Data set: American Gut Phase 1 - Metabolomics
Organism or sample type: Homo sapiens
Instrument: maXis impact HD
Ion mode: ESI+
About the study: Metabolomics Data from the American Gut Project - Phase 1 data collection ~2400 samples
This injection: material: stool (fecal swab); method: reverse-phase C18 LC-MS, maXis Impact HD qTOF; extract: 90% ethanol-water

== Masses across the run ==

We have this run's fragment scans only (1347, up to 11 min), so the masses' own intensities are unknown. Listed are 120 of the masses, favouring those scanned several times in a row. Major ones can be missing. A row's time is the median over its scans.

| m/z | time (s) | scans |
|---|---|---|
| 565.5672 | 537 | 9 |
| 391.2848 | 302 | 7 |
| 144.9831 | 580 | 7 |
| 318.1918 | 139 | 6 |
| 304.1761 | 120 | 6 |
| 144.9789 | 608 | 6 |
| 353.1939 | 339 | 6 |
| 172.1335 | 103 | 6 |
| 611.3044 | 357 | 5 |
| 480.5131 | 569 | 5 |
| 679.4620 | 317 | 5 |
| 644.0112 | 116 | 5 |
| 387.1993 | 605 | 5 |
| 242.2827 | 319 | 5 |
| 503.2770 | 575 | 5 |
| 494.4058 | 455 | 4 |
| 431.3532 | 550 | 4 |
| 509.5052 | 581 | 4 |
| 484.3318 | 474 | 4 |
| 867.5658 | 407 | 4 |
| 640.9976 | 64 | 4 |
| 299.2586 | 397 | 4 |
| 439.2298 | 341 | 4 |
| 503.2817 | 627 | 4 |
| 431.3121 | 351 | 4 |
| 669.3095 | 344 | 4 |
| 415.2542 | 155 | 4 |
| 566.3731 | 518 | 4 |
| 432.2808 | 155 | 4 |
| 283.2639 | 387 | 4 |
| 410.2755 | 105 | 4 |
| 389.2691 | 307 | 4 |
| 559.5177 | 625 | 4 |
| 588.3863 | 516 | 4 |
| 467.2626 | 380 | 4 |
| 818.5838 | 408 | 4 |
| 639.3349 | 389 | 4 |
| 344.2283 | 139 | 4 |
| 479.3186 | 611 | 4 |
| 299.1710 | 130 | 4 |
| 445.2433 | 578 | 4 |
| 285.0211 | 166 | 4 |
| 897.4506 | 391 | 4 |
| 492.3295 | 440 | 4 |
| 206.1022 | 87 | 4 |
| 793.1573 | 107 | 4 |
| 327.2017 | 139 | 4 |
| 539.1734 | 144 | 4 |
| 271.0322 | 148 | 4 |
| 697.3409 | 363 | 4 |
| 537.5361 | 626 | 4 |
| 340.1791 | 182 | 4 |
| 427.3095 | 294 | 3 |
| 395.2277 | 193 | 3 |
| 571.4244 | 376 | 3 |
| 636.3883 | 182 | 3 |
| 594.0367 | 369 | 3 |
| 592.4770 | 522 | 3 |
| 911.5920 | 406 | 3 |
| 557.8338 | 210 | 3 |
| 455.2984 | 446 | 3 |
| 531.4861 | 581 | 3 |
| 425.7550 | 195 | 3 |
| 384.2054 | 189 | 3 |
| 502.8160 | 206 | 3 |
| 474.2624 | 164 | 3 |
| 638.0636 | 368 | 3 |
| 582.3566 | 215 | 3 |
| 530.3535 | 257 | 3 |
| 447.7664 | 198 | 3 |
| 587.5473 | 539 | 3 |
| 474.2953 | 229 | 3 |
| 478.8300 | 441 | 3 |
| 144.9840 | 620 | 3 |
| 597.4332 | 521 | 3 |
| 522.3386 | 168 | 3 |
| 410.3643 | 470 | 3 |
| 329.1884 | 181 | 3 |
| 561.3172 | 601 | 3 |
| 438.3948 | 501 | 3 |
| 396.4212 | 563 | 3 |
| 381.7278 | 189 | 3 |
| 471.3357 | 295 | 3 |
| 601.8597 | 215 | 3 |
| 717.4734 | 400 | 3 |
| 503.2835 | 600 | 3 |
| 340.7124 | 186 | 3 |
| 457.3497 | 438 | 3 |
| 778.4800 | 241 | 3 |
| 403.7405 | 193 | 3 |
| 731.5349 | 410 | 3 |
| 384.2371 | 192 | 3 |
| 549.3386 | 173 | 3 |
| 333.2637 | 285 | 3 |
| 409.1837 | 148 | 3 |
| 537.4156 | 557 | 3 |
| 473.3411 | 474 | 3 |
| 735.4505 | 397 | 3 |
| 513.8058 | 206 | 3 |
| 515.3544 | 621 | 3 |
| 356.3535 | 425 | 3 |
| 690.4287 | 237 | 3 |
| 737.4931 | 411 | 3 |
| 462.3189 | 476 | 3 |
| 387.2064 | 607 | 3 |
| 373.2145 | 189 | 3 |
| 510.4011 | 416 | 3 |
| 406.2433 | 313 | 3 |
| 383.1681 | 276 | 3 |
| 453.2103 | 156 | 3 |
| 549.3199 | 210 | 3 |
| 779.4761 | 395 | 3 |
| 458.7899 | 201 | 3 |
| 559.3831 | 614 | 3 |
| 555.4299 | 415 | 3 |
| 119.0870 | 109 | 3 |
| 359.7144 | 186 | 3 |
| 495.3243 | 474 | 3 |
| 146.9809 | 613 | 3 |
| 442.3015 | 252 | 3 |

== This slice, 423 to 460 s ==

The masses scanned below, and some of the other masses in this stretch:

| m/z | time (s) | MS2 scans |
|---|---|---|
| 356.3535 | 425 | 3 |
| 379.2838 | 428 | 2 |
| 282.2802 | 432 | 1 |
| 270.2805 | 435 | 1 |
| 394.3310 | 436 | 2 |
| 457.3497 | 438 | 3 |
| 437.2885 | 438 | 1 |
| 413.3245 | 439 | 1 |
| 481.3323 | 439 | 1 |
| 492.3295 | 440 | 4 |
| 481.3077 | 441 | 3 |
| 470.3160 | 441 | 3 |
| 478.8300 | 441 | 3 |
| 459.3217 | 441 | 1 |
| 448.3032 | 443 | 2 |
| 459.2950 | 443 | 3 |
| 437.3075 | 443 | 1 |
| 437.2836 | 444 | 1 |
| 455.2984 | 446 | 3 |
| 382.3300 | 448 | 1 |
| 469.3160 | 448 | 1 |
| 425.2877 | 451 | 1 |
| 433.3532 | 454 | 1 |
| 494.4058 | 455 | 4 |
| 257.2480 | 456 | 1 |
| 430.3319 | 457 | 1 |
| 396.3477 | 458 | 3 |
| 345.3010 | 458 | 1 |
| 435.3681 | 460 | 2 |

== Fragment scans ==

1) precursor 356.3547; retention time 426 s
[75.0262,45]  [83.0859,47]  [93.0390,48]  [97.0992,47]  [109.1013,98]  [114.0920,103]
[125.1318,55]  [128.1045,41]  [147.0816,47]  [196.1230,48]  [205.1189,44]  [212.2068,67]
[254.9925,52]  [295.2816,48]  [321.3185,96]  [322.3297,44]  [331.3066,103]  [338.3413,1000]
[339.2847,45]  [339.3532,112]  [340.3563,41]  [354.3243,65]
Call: Likely formula C22H45NO2 ([M+H]+, ion C22H46NO2+). A better scan would help confirm this.
Annotated peaks: 338.3413 C22H44NO+; 125.1318 C9H17+; 114.0920 C6H12NO+; 109.1013 C8H13+; 83.0859 C6H11+

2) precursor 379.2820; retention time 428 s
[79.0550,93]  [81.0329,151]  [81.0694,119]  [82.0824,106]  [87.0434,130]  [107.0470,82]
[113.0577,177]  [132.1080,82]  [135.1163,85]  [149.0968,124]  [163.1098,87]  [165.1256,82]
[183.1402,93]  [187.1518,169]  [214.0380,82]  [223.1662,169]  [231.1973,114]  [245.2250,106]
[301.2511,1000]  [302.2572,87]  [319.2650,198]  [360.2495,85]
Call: Tentative composition C23H39O4+. A better scan would help confirm this.
Annotated peaks: 301.2511 C21H33O+; 245.2250 C18H29+; 149.0968 C10H13O+; 135.1163 C10H15+; 87.0434 C4H7O2+; 81.0694 C6H9+; 81.0329 C5H5O+; 79.0550 C6H7+

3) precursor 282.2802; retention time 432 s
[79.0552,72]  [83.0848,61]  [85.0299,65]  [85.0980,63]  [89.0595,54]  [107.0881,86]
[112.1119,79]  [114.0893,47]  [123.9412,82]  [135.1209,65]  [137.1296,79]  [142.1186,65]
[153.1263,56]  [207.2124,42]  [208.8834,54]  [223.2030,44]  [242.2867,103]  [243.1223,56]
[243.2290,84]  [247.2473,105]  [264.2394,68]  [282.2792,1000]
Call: The ion is C18H36NO+. A better scan would help confirm this.

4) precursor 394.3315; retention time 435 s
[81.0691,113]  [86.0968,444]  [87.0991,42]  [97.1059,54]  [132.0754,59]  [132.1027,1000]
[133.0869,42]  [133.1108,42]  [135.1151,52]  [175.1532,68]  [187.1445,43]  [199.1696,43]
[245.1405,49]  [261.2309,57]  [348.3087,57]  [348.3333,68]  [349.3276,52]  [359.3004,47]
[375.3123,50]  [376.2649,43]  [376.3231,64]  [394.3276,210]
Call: The ion is C24H44NO3+. A better scan would help confirm this.

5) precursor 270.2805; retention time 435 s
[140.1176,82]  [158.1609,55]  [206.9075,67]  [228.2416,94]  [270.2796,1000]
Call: Tentative composition C17H36NO+. A better scan would help confirm this.

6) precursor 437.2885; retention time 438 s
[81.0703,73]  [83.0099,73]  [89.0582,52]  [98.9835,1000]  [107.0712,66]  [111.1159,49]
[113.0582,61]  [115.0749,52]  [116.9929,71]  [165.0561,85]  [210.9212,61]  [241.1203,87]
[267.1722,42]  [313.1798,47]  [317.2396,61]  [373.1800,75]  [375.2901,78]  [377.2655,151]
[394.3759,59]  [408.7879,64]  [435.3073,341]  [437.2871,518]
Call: Tentative composition C23H42NaO6+. A better scan would help confirm this.
Annotated peaks: 437.2871 precursor; 377.2655 C21H38NaO4+; 115.0749 C6H11O2+; 111.1159 C8H15+; 83.0099 C2H4NaO2+; 81.0703 C6H9+

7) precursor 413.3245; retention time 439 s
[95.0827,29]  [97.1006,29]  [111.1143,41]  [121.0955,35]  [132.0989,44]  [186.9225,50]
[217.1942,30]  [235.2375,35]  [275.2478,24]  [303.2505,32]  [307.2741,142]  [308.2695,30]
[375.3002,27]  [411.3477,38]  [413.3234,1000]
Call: Tentative composition C24H45O5+. A better scan would help confirm this.

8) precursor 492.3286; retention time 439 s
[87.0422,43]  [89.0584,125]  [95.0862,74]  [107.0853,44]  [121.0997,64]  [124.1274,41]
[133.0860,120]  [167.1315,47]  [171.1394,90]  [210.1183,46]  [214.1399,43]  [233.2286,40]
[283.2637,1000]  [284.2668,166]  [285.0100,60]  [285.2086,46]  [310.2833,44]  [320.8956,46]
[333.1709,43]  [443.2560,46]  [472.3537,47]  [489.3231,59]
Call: Tentative composition C28H46NO6+. A better scan would help confirm this.
Annotated peaks: 333.1709 C19H25O5+; 283.2637 C18H35O2+; 107.0853 C8H11+; 95.0862 C7H11+

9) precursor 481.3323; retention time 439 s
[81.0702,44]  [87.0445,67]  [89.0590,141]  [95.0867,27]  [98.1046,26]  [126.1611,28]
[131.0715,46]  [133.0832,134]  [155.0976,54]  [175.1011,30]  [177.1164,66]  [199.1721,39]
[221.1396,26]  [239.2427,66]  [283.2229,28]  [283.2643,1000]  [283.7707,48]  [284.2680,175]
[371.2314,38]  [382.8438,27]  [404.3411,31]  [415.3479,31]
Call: Fragments with one fitting formula: 89.0590 C4H9O2+, 87.0445 C4H7O2+. No formula scored well. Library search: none.

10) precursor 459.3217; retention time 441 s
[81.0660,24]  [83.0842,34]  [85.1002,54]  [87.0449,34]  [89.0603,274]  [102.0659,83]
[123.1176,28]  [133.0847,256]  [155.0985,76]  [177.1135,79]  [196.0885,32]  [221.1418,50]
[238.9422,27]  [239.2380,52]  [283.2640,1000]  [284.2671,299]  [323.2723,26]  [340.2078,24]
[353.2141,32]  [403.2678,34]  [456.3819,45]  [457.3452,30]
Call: Fragments with one fitting formula: 89.0603 C4H9O2+, 85.1002 C6H13+. Commonly read as 89.0603 (polyethylene glycol unit), though other structures fit. No formula scored well. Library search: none.

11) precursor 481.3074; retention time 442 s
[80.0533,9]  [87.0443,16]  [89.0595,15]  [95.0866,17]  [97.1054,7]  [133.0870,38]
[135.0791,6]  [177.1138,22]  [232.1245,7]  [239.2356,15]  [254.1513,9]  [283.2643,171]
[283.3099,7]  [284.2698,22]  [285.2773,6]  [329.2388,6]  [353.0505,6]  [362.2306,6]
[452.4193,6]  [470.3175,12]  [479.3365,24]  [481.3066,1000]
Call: Fragments with one fitting formula: 89.0595 C4H9O2+, 87.0443 C4H7O2+. No formula scored well. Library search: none.

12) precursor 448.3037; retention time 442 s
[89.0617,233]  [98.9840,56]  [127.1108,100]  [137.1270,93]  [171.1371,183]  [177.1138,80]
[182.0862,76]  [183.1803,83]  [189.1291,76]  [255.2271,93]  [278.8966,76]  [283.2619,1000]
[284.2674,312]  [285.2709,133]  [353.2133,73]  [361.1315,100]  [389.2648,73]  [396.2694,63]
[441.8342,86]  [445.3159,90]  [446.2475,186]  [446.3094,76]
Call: The ion is C26H42NO5+. A better scan would help confirm this.
Annotated peaks: 283.2619 C18H35O2+; 171.1371 C10H19O2+; 127.1108 C8H15O+

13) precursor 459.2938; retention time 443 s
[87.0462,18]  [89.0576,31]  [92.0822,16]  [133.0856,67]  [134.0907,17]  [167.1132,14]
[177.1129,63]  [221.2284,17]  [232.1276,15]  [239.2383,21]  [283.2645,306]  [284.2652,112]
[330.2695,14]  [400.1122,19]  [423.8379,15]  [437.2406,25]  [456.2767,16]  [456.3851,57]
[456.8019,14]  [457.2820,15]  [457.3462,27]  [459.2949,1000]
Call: Tentative composition C24H43O8+. A better scan would help confirm this.

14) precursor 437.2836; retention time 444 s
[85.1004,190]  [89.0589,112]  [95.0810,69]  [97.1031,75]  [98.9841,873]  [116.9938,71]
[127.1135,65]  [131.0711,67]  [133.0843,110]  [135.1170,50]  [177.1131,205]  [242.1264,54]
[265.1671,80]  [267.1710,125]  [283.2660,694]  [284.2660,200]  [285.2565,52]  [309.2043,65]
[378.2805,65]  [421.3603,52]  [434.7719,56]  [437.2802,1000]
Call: Fragments with one fitting formula: 135.1170 C10H15+, 89.0589 C4H9O2+, 85.1004 C6H13+. No formula scored well. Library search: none.

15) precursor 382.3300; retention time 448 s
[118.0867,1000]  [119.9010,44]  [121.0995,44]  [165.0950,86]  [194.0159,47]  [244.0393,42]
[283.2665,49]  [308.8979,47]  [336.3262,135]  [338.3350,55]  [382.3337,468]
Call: A weak lead: FA 18:1 amide of valine, C23H43NO3, [M+H]+.
Annotated peaks: 382.3337 precursor; 336.3262 C22H42NO+; 118.0867 C5H12NO2+

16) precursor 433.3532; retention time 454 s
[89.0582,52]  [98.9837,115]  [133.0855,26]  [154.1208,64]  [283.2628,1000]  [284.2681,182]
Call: [M+H]+ of C24H48O6; probably 2-[2-[2-(2-hydroxyethoxy)ethoxy]ethoxy]ethyl hexadecanoate, CCCCCCCCCCCCCCCC(=O)OCCOCCOCCOCCO or a near isomer.
Annotated peaks: 283.2628 C18H35O2+

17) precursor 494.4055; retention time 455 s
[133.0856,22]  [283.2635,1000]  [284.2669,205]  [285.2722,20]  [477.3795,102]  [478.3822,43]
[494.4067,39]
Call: The ion is C26H56NO7+. Some main peaks are unassigned, so the spectrum may be mixed.

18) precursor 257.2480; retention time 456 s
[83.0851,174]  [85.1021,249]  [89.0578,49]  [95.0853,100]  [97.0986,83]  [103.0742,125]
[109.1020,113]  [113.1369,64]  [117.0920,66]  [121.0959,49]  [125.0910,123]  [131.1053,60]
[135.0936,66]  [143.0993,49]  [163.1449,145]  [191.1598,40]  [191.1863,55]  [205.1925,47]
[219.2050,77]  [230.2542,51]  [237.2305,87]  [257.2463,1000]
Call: Likely formula C16H32O2 ([M+H]+, ion C16H33O2+).

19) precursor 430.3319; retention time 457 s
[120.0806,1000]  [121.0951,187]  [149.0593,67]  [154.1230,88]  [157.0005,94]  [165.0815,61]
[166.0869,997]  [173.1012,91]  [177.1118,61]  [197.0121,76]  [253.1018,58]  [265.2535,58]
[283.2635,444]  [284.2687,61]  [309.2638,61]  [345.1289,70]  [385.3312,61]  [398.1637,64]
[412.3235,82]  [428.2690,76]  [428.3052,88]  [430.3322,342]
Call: A weak lead: FA 18:1 amide of phenylalanine, C27H43NO3, [M+H]+.
Annotated peaks: 430.3322 precursor; 283.2635 C18H35O2+; 265.2535 C18H33O+; 166.0869 C9H12NO2+; 154.1230 C9H16NO+; 149.0593 C9H9O2+; 120.0806 C8H10N+

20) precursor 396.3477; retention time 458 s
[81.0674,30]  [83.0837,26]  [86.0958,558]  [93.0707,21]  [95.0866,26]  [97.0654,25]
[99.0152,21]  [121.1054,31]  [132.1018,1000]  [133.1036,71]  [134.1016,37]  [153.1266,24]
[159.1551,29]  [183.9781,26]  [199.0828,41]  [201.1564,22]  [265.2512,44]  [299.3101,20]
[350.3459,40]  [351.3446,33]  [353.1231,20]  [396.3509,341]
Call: A weak lead: FA 18:1 amide of leucine, C24H45NO3, [M+H]+. A better scan would help confirm this.
Annotated peaks: 396.3509 precursor; 265.2512 C18H33O+; 132.1018 C6H14NO2+; 86.0958 C5H12N+

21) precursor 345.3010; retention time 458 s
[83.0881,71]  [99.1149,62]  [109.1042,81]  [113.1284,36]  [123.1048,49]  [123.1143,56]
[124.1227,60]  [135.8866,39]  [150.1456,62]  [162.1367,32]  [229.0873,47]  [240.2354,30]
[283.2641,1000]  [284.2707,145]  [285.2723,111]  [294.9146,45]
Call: Tentatively 2-(2-hydroxyethoxy)ethyl hexadecanoate, CCCCCCCCCCCCCCCC(=O)OCCOCCO or a related isomer (C20H40O4, [M+H]+). A better scan would help confirm this.
Annotated peaks: 283.2641 C18H35O2+

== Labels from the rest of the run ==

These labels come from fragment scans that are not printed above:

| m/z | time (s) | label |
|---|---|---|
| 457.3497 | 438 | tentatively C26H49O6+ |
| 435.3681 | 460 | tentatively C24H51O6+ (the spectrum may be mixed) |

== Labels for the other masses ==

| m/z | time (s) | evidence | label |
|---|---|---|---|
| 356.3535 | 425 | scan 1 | probably C22H45NO2 [M+H]+ |
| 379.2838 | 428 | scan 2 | tentatively C23H39O4+ |
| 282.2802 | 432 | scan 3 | probably C18H36NO+ |
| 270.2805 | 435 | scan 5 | tentatively C17H36NO+ |
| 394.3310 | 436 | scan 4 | probably C24H44NO3+ |
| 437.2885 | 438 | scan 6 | tentatively C23H42NaO6+ |
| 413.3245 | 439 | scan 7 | tentatively C24H45O5+ |
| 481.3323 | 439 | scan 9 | unassigned |
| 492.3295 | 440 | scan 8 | tentatively C28H46NO6+ |
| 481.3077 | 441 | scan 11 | unassigned |
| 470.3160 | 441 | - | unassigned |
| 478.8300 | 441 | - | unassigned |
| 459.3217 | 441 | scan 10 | unassigned |
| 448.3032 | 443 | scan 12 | probably C26H42NO5+ |
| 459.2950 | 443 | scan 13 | tentatively C24H43O8+ |
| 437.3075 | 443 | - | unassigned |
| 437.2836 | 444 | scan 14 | unassigned |
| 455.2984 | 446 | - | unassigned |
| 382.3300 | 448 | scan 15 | tentatively FA 18:1 amide of valine, C23H43NO3 [M+H]+ |
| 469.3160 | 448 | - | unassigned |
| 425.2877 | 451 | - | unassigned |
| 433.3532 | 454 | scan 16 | likely 2-[2-[2-(2-hydroxyethoxy)ethoxy]ethoxy]ethyl hexadecanoate or an isomer, C24H48O6 [M+H]+, usually a lab contaminant |
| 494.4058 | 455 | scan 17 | probably C26H56NO7+ (the spectrum may be mixed) |
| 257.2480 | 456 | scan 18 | probably C16H32O2 [M+H]+ |
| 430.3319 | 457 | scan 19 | tentatively FA 18:1 amide of phenylalanine, C27H43NO3 [M+H]+ |
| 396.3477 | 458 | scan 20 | tentatively FA 18:1 amide of leucine, C24H45NO3 [M+H]+ |
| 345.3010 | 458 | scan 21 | tentatively 2-(2-hydroxyethoxy)ethyl hexadecanoate or an isomer, C20H40O4 [M+H]+, usually a lab contaminant |